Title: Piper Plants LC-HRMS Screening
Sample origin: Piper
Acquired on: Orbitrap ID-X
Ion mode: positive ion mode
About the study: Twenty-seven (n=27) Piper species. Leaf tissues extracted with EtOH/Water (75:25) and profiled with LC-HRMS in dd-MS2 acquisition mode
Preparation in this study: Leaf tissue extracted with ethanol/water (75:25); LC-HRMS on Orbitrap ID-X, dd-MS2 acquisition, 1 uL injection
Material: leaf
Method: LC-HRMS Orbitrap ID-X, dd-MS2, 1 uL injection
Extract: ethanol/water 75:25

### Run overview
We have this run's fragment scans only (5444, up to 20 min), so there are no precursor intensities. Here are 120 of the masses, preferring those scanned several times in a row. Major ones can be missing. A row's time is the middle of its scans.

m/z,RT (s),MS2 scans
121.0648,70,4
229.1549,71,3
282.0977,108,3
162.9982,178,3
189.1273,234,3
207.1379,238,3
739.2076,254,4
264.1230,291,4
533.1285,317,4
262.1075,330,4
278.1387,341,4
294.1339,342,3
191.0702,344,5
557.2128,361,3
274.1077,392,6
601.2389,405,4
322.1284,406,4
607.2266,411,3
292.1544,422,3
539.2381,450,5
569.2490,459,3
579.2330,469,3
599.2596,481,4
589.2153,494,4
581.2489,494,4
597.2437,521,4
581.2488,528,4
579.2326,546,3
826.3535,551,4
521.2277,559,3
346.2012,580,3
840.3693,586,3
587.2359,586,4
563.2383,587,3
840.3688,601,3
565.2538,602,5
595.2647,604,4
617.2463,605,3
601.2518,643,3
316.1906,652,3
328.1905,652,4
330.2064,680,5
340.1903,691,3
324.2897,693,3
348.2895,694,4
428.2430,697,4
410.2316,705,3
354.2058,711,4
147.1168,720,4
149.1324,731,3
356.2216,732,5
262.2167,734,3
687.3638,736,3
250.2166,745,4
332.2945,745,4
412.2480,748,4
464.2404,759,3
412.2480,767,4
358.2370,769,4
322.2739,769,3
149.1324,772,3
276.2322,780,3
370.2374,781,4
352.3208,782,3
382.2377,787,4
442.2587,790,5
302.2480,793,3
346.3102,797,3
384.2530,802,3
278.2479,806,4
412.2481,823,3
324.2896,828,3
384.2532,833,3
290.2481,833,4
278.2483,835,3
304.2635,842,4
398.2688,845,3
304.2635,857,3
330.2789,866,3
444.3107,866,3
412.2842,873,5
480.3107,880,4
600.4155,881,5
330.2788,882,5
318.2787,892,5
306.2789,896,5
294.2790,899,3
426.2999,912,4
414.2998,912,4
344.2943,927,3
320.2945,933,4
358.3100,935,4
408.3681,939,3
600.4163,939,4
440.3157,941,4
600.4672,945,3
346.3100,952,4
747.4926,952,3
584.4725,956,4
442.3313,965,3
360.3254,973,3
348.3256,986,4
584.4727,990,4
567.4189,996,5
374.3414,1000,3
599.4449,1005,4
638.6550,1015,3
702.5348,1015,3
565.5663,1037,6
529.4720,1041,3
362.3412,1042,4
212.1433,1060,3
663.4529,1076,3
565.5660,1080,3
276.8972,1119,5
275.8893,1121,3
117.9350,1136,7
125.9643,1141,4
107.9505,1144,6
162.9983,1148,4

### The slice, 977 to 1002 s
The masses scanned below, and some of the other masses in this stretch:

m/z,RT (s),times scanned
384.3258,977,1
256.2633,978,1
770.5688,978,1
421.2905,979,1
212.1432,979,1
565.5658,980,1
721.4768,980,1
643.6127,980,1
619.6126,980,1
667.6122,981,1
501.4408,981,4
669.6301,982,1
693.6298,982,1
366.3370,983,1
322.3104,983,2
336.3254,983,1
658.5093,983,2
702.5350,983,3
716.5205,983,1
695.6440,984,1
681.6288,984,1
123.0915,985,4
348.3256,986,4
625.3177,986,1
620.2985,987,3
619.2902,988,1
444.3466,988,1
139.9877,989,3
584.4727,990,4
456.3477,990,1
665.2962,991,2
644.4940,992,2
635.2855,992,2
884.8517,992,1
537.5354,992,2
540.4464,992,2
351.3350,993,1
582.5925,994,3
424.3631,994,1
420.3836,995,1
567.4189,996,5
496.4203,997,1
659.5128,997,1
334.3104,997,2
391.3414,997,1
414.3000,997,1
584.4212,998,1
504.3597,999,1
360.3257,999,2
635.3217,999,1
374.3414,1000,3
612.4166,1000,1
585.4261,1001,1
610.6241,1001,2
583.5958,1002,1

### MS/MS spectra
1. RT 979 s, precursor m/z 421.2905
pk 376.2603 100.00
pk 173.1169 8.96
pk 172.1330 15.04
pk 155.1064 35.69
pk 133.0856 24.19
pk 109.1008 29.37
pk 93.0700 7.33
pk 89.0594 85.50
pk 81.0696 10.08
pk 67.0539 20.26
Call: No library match. No confident formula. Low-mass fragments fit 173.1169 C9H17O3+, 172.1330 C9H18NO2+, 155.1064 C9H15O2+, 133.0856 C6H13O3+, 109.1008 C8H13+, 93.0700 C7H9+, 89.0594 C4H9O2+, 81.0696 C6H9+, 67.0539 C5H7+.

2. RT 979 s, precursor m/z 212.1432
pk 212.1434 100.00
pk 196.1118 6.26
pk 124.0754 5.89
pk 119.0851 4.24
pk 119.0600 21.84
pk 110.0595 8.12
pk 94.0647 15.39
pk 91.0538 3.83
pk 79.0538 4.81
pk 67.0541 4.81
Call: Tentative composition C15H18N+.
Peak formulas, by exact mass:
  212.1434 C15H18N+ (precursor)
  196.1118 C14H14N+ loss of CH4
  119.0851 C9H11+ loss of C6H7N
  94.0647 C6H8N+
  91.0538 C7H7+
  79.0538 C6H7+
  67.0541 C5H7+

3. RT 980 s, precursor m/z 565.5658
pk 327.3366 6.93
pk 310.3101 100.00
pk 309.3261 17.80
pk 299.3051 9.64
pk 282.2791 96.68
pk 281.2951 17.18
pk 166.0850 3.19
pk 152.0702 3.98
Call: [M+H]+ of C36H72N2O2; probably N-[2-(hexadecanoylamino)ethyl]octadecanamide, CCCCCCCCCCCCCCCCCC(=O)NCCNC(=O)CCCCCCCCCCCCCCC or a near isomer. Likely class: Fatty Acyls.
Peak formulas, by exact mass:
  327.3366 C20H43N2O+
  310.3101 C20H40NO+
  309.3261 C20H41N2+
  299.3051 C18H39N2O+
  282.2791 C18H36NO+
  281.2951 C18H37N2+

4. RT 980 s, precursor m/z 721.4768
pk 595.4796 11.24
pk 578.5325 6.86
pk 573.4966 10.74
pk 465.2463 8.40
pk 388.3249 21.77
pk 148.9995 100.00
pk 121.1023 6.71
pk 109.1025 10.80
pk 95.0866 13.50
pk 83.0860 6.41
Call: Tentative composition C39H71NaO8P+. This ion alone may not settle the call.
Peak formulas, by exact mass:
  83.0860 C6H11+

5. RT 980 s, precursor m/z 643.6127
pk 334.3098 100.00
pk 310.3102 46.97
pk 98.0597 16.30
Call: A weak lead: FA 16:1 amide of piperidine, C21H39NO, [2M+H]+. This ion alone may not settle the call.
Peak formulas, by exact mass:
  334.3098 C22H40NO+
  310.3102 C20H40NO+
  98.0597 C5H8NO+

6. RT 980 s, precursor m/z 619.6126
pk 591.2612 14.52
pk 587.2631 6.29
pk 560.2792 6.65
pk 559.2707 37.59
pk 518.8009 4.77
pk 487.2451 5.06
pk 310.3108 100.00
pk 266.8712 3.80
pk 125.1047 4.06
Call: Tentative composition C40H79N2O2+.
Peak formulas, by exact mass:
  310.3108 C20H40NO+

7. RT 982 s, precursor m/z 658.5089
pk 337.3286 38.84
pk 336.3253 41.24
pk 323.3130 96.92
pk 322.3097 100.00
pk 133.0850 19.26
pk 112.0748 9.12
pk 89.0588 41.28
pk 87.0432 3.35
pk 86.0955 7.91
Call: Tentative composition C33H72NO11+. This scan alone may not settle the call.
Peak formulas, by exact mass:
  336.3253 C22H42NO+
  322.3097 C21H40NO+
  133.0850 C6H13O3+
  89.0588 C4H9O2+

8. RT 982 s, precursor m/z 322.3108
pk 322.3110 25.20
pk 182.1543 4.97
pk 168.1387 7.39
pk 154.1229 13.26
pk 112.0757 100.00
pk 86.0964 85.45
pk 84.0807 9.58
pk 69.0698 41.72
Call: Ion formula C21H40NO+; adduct and structure open. Likely class: Piperidines.
Peak formulas, by exact mass:
  322.3110 C21H40NO+ (precursor)
  182.1543 C11H20NO+
  168.1387 C10H18NO+
  154.1229 C9H16NO+
  112.0757 C6H10NO+
  86.0964 C5H12N+
  84.0807 C5H10N+
  69.0698 C5H9+

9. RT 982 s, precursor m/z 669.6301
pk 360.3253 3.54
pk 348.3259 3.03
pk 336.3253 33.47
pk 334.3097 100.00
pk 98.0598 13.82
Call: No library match. Ranked ion formulas (unconfirmed): C44H81N2O2+, score 0.83. If right, neutral C44H80N2O2, [M+H]+. Assuming C44H81N2O2+: peaks explained: 336.3253 C22H42NO+, 334.3097 C22H40NO+, 98.0598 C5H8NO+.

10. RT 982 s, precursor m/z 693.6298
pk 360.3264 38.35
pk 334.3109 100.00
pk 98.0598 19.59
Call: A weak lead: FA 18:1 amide of pyrrolidine, C22H41NO, [2M+Na]+. This ion alone may not settle the call.
Peak formulas, by exact mass:
  360.3264 C24H42NO+
  334.3109 C22H40NO+
  98.0598 C5H8NO+

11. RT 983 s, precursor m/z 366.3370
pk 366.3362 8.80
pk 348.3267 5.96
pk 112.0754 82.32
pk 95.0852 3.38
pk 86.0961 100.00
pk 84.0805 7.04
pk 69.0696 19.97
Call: Ion C23H44NO2+, likely [M+H]+ of C23H43NO2; structure open.
Peak formulas, by exact mass:
  366.3362 C23H44NO2+ (precursor)
  348.3267 C23H42NO+ loss of H2O
  112.0754 C6H10NO+
  86.0961 C5H12N+
  84.0805 C5H10N+
  69.0696 C5H9+

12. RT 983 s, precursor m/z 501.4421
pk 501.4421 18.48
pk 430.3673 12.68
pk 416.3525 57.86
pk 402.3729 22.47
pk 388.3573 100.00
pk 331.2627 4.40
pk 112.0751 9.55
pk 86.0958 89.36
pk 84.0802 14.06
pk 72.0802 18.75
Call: Ion C32H57N2O2+, likely [M+H]+ of C32H56N2O2; structure open.
Peak formulas, by exact mass:
  501.4421 C32H57N2O2+ (precursor)
  430.3673 C28H48NO2+ loss of C4H9N
  416.3525 C27H46NO2+ loss of C5H11N
  402.3729 C27H48NO+ loss of C5H9NO
  388.3573 C26H46NO+
  331.2627 C22H35O2+
  112.0751 C6H10NO+
  86.0958 C5H12N+
  84.0802 C5H10N+
  72.0802 C4H10N+

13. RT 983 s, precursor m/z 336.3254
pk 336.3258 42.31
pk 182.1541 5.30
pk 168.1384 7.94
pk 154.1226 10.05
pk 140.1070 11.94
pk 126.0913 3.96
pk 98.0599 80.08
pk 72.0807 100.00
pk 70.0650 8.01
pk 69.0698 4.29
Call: Ion C22H42NO+, likely [M+H]+ of C22H41NO; structure open. Likely class: Pyrrolidines.
Peak formulas, by exact mass:
  336.3258 C22H42NO+ (precursor)
  182.1541 C11H20NO+
  168.1384 C10H18NO+
  154.1226 C9H16NO+
  140.1070 C8H14NO+
  98.0599 C5H8NO+
  72.0807 C4H10N+
  70.0650 C4H8N+
  69.0698 C5H9+

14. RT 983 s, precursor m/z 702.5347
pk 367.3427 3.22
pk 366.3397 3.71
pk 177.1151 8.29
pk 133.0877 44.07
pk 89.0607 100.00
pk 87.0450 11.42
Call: Tentative composition C35H76NO12+.

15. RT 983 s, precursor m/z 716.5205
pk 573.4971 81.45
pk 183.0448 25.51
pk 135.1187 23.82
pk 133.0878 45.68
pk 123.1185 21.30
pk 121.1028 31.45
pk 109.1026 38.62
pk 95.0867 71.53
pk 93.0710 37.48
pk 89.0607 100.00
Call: Tentative composition C39H75NO8P+.

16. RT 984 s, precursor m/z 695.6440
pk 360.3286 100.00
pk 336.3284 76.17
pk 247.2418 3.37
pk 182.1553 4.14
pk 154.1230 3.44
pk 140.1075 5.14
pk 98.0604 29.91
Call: Tentative composition C46H83N2O2+. This ion alone may not settle the call.

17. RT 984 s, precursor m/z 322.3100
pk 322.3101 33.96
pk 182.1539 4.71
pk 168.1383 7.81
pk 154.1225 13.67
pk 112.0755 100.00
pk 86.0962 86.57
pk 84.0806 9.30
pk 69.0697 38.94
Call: Ion formula C21H40NO+; adduct and structure open.
Peak formulas, by exact mass:
  322.3101 C21H40NO+ (precursor)
  182.1539 C11H20NO+
  168.1383 C10H18NO+
  154.1225 C9H16NO+
  112.0755 C6H10NO+
  86.0962 C5H12N+
  84.0806 C5H10N+
  69.0697 C5H9+

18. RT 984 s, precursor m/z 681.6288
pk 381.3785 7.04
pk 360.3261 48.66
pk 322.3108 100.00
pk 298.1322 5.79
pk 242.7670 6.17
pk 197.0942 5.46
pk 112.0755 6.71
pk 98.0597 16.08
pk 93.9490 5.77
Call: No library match. Ranked ion formulas (unconfirmed): C45H81N2O2+, score 0.84. If right, neutral C45H80N2O2, [M+H]+. Assuming C45H81N2O2+: peaks explained: 360.3261 C24H42NO+, 322.3108 C21H40NO+, 112.0755 C6H10NO+, 98.0597 C5H8NO+.

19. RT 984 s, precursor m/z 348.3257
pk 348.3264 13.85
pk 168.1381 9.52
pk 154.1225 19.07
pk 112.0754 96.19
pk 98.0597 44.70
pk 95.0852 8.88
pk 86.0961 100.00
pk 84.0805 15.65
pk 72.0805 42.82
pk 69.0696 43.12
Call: Appears at about the same time as scan 11, and together they fit one molecule, C23H43NO2, as [M+H]+ there and [M+H-H2O]+ here. So this ion is probably C23H42NO+.
Peak formulas, by exact mass:
  348.3264 C23H42NO+ (precursor)
  168.1381 C10H18NO+
  154.1225 C9H16NO+
  112.0754 C6H10NO+
  98.0597 C5H8NO+
  95.0852 C7H11+
  86.0961 C5H12N+
  84.0805 C5H10N+
  72.0805 C4H10N+
  69.0696 C5H9+

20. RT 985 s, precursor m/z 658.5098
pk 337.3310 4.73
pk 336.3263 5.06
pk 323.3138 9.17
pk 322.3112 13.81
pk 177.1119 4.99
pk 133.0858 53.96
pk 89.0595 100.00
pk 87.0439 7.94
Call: Ion C33H72NO11+, likely [M+NH4]+ of C33H68O11; structure open. Likely class: Organooxygen compounds.
Peak formulas, by exact mass:
  336.3263 C22H42NO+
  177.1119 C8H17O4+
  133.0858 C6H13O3+
  89.0595 C4H9O2+
  87.0439 C4H7O2+
Ranked candidates for C33H68O11 [M+NH4]+:
  C13-Alcohol-10-ethoxylate, CCCCCCCCCCCCCOCCOCCOCCOCCOCCOCCOCCOCCOCCOCCO, p=0.23
  CCCCCCCCCCCC(C)OCCOCCOCCOCCOCCOCCOCCOCCOCCOCCO, p=0.20
  CC(C)CCCCCCCCCCOCCOCCOCCOCCOCCOCCOCCOCCOCCOCCO, p=0.05
  other, p=0.52

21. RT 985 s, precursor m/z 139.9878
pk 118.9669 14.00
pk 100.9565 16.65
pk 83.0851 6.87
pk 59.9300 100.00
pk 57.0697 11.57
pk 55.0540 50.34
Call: Reads as inorganic or metal-containing ion. This scan alone may not settle the call.

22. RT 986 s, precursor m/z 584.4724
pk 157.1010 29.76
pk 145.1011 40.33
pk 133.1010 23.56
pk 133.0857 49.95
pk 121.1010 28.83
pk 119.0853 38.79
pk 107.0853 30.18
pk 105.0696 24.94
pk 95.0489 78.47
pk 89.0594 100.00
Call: Tentatively CCCCCCCCCCCCCCOCCOCCOCCOCCOCCOCCOCCOCCO or a related isomer (C30H62O9, [M+NH4]+). Likely class: Organooxygen compounds. This scan alone may not settle the call.
Peak formulas, by exact mass:
  157.1010 C12H13+
  145.1011 C11H13+
  133.1010 C10H13+
  133.0857 C6H13O3+
  121.1010 C9H13+
  119.0853 C9H11+
  107.0853 C8H11+
  105.0696 C8H9+
  95.0489 C6H7O+
  89.0594 C4H9O2+

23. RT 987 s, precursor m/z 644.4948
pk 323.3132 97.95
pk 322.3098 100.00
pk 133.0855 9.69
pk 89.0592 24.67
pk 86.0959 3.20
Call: Tentative composition C32H70NO11+.
Peak formulas, by exact mass:
  322.3098 C21H40NO+
  133.0855 C6H13O3+
  89.0592 C4H9O2+

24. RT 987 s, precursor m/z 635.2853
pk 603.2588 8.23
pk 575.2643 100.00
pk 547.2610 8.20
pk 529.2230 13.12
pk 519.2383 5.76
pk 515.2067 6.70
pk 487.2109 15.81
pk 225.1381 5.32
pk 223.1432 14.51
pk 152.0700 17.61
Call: Ion C37H39N4O6+, likely [M+H]+ of C37H38N4O6; structure open. Likely class: Tetrapyrroles and derivatives.
Peak formulas, by exact mass:
  603.2588 C36H35N4O5+ loss of CH4O
  575.2643 C35H35N4O4+ loss of C2H4O2
  529.2230 C33H29N4O3+
  519.2383 C32H31N4O3+
  515.2067 C32H27N4O3+
  225.1381 C15H17N2+
  223.1432 C12H19N2O2+
  152.0700 C8H10NO2+

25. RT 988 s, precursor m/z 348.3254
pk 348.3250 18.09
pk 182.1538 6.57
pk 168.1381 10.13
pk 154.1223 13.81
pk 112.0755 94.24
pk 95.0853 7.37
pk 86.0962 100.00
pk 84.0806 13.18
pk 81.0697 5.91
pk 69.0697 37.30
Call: Comes out with scan 11, and the two masses fit one molecule, C23H43NO2, as [M+H]+ there and [M+H-H2O]+ here. That would make the ion C23H42NO+.
Peak formulas, by exact mass:
  348.3250 C23H42NO+ (precursor)
  182.1538 C11H20NO+
  168.1381 C10H18NO+
  154.1223 C9H16NO+
  112.0755 C6H10NO+
  95.0853 C7H11+
  86.0962 C5H12N+
  84.0806 C5H10N+
  81.0697 C6H9+
  69.0697 C5H9+

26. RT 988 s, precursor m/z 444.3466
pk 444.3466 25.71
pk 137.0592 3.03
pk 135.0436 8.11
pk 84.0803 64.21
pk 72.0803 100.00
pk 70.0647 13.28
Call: Ion C28H46NO3+, likely [M+H]+ of C28H45NO3; structure open. Likely class: Benzodioxoles.
Peak formulas, by exact mass:
  444.3466 C28H46NO3+ (precursor)
  135.0436 C8H7O2+
  84.0803 C5H10N+
  72.0803 C4H10N+
  70.0647 C4H8N+
Ranked candidates for C28H45NO3 [M+H]+:
  O=C(CCCCCCCCCCCCCCCCc1ccc2c(c1)OCO2)N1CCCC1 (in silico), p=0.21
  other, p=0.79

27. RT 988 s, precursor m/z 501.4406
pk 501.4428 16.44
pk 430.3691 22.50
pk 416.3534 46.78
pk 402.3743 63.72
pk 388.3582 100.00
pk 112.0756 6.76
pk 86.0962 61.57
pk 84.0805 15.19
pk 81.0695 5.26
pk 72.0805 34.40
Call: Ion C32H57N2O2+, likely [M+H]+ of C32H56N2O2; structure open.

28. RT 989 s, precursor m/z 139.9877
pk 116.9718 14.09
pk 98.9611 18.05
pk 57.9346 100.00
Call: Reads as inorganic or metal-containing ion.

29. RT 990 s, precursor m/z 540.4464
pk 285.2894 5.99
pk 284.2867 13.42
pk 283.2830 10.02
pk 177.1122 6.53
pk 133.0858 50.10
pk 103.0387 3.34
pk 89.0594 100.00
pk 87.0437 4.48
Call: Tentatively CCCCCCCCCCCCCCOCCOCCOCCOCCOCCOCCOCCO or a related isomer (C28H58O8, [M+NH4]+). This scan alone may not settle the call.
Peak formulas, by exact mass:
  87.0437 C4H7O2+

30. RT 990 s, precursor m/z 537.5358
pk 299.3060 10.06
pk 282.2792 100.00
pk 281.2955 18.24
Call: [M+H]+ of C34H68N2O2; probably N-[2-(hexadecanoylamino)ethyl]hexadecanamide, CCCCCCCCCCCCCCCC(=O)NCCNC(=O)CCCCCCCCCCCCCCC or a near isomer.
Peak formulas, by exact mass:
  299.3060 C18H39N2O+
  282.2792 C18H36NO+
  281.2955 C18H37N2+

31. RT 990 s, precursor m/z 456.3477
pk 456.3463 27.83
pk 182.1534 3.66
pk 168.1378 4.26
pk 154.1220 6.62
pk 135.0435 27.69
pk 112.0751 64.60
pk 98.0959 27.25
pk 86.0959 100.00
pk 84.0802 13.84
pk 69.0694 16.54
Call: Ion formula C29H46NO3+; adduct and structure open.
Peak formulas, by exact mass:
  456.3463 C29H46NO3+ (precursor)
  168.1378 C10H18NO+
  154.1220 C9H16NO+
  135.0435 C8H7O2+
  112.0751 C6H10NO+
  98.0959 C6H12N+
  86.0959 C5H12N+
  84.0802 C5H10N+
  69.0694 C5H9+

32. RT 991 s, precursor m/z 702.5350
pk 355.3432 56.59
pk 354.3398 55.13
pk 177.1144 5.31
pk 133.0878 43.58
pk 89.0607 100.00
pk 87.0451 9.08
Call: Tentative composition C35H76NO12+.

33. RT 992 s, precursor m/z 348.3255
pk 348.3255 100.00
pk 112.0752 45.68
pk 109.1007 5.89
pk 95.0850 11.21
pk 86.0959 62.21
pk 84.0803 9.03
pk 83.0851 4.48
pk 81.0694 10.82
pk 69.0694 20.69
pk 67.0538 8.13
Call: Elutes with scan 11, and the two masses fit one molecule, C23H43NO2, as [M+H]+ there and [M+H-H2O]+ here. So this ion is probably C23H42NO+.
Peak formulas, by exact mass:
  348.3255 C23H42NO+ (precursor)
  112.0752 C6H10NO+
  109.1007 C8H13+
  95.0850 C7H11+
  86.0959 C5H12N+
  84.0803 C5H10N+
  83.0851 C6H11+
  81.0694 C6H9+
  69.0694 C5H9+
  67.0538 C5H7+

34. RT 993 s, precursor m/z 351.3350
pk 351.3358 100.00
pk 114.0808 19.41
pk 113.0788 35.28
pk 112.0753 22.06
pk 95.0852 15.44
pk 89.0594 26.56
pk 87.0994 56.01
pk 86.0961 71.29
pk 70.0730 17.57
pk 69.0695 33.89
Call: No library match. No confident formula. Low-mass fragments fit 112.0753 C6H10NO+, 95.0852 C7H11+, 89.0594 C4H9O2+, 86.0961 C5H12N+, 69.0695 C5H9+.

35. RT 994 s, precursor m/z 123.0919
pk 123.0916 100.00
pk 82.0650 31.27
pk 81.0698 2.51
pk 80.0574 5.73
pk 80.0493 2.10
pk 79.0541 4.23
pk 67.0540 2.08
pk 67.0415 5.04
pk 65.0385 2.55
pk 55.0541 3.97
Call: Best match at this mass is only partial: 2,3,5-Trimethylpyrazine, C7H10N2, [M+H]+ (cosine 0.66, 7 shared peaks). Ranked ion formulas (unconfirmed): C7H11N2+, score 0.86. If right, neutral C7H10N2, [M+H]+. Assuming C7H11N2+: fragments: 82.0650 C5H8N+, 81.0698 C6H9+, 80.0493 C5H6N+, 79.0541 C6H7+, 67.0540 C5H7+, 65.0385 C5H5+, 55.0541 C4H7+.

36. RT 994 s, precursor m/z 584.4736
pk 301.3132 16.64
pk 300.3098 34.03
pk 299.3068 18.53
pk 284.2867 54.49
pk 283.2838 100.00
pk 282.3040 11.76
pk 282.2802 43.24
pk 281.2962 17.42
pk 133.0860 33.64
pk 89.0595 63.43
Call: Ion formula C30H66NO9+; adduct and structure open. This scan alone may not settle the call. Much of the strong signal is not assigned to this ion.

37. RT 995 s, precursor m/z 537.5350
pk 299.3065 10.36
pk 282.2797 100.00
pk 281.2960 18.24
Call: Ion formula C34H69N2O2+; adduct and structure open.

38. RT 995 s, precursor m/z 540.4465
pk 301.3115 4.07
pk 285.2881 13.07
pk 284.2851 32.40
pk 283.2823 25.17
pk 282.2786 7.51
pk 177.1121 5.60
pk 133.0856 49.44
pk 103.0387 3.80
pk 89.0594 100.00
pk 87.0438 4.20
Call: Ion C28H62NO8+, likely [M+NH4]+ of C28H58O8; structure open. This scan alone may not settle the call.
Peak formulas, by exact mass:
  282.2786 C18H36NO+
  87.0438 C4H7O2+
Ranked candidates for C28H58O8 [M+NH4]+:
  CCCCCCCCCCCCCCOCCOCCOCCOCCOCCOCCOCCO, p=0.48
  other, p=0.52

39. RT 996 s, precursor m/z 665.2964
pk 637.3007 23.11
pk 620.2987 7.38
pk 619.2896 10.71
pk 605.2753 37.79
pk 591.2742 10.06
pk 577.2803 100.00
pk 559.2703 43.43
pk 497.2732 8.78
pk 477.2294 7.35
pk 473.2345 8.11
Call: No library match. Ranked ion formulas (unconfirmed): C38H41N4O7+, score 0.18. Losses from the precursor: CO to 637.3007, CH2O2 to 619.2896, C2H4O2 to 605.2753.

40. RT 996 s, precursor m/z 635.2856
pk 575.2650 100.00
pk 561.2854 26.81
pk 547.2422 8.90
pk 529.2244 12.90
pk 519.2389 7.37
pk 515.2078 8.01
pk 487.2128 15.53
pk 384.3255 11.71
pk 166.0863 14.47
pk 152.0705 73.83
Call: Ion C37H39N4O6+, likely [M+H]+ of C37H38N4O6; structure open.
Peak formulas, by exact mass:
  575.2650 C35H35N4O4+ loss of C2H4O2
  561.2854 C35H37N4O3+ loss of C2H2O3
  519.2389 C32H31N4O3+
  515.2078 C32H27N4O3+
  487.2128 C31H27N4O2+
  166.0863 C9H12NO2+
  152.0705 C8H10NO2+
Ranked candidates for C37H38N4O6 [M+H]+:
  C=Cc1c(C)c2cc3[nH]c(cc4nc(c(CC(=O)OC)c5nc(cc1[nH]2)C(C)=C5C(=O)OC)C(CCC(=O)OC)=C4C)c(C)c3C=C, p=0.21
  other, p=0.79

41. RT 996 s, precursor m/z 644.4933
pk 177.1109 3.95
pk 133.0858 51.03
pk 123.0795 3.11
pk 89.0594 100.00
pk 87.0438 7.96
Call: Ion C32H70NO11+, likely [M+NH4]+ of C32H66O11; structure open. Likely class: Organooxygen compounds.
Peak formulas, by exact mass:
  133.0858 C6H13O3+
  89.0594 C4H9O2+
  87.0438 C4H7O2+
Ranked candidates for C32H66O11 [M+NH4]+:
  CCCCCCCCCCCCOCCOCCOCCOCCOCCOCCOCCOCCOCCOCCO, p=0.24
  CC(C)CC(C)CC(CC(C)C)OCCOCCOCCOCCOCCOCCOCCOCCOCCOCCO, p=0.06
  CCCCCCCCCCC(C)OCCOCCOCCOCCOCCOCCOCCOCCOCCOCCO (in silico), p=0.04
  other, p=0.66

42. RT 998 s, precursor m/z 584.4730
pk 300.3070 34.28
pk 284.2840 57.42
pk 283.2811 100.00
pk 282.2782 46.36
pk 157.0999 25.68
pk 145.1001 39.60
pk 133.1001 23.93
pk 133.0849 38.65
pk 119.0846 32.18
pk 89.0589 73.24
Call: Ion formula C30H66NO9+; adduct and structure open. This scan alone may not settle the call.
Peak formulas, by exact mass:
  282.2782 C18H36NO+
  145.1001 C11H13+
  133.1001 C10H13+
  133.0849 C6H13O3+
  119.0846 C9H11+
  89.0589 C4H9O2+

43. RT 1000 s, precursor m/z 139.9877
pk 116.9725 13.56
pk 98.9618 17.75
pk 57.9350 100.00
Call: Reads as inorganic or metal-containing ion.

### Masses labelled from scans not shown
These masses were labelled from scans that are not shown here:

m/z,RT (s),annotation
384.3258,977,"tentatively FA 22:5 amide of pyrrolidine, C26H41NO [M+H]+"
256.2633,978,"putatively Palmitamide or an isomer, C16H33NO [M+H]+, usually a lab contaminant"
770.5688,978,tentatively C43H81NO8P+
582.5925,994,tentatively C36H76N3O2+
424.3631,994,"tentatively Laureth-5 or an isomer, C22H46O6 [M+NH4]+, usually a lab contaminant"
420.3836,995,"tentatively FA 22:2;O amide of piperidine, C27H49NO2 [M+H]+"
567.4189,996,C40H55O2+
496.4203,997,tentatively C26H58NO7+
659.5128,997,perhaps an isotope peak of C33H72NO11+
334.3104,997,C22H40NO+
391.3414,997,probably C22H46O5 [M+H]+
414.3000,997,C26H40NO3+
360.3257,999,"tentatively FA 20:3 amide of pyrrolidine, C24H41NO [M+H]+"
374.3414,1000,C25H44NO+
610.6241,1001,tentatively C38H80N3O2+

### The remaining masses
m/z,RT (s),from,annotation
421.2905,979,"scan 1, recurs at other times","unknown (perhaps background, or a peak's tail)"
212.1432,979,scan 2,tentatively C15H18N+
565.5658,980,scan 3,"likely N-[2-(hexadecanoylamino)ethyl]octadecanamide or an isomer, C36H72N2O2 [M+H]+, usually a lab contaminant"
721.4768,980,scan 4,tentatively C39H71NaO8P+
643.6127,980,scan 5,"tentatively FA 16:1 amide of piperidine, C21H39NO [2M+H]+"
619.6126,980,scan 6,tentatively C40H79N2O2+
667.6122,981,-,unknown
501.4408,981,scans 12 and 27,probably C32H56N2O2 [M+H]+
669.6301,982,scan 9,unknown
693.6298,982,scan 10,"tentatively FA 18:1 amide of pyrrolidine, C22H41NO [2M+Na]+"
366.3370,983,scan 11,probably C23H43NO2 [M+H]+
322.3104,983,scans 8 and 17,C21H40NO+
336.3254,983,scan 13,probably C22H41NO [M+H]+
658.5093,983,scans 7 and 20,probably C33H68O11 [M+NH4]+
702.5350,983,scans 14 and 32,tentatively C35H76NO12+
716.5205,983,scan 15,tentatively C39H75NO8P+
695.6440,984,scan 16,tentatively C46H83N2O2+
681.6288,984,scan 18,unknown
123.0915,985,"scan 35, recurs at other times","unknown (perhaps background, or a peak's tail)"
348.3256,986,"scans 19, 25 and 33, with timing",probably [M+H-H2O]+ of the molecule that gives 366.3370 (C23H43NO2)
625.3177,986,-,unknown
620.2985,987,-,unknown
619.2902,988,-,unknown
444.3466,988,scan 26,probably C28H45NO3 [M+H]+
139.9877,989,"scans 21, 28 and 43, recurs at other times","probably an inorganic or metal-containing ion (perhaps background, or a peak's tail)"
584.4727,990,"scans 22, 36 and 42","tentatively CCCCCCCCCCCCCCOCCOCCOCCOCCOCCOCCOCCOCCO or an isomer, C30H62O9 [M+NH4]+, usually a lab contaminant"
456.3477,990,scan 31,C29H46NO3+
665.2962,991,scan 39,unknown
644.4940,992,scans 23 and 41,probably C32H66O11 [M+NH4]+
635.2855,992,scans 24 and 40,probably C37H38N4O6 [M+H]+
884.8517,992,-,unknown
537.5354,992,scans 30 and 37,"likely N-[2-(hexadecanoylamino)ethyl]hexadecanamide or an isomer, C34H68N2O2 [M+H]+, usually a lab contaminant"
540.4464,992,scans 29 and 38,"tentatively CCCCCCCCCCCCCCOCCOCCOCCOCCOCCOCCOCCO or an isomer, C28H58O8 [M+NH4]+, usually a lab contaminant"
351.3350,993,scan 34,unknown
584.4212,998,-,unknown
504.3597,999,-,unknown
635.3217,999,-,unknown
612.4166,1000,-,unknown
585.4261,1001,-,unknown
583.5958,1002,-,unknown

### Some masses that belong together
- At 983 s, 2 masses probably come from one molecule, C23H43NO2: 366.3370 [M+H]+ and 348.3256 [M+H-H2O]+.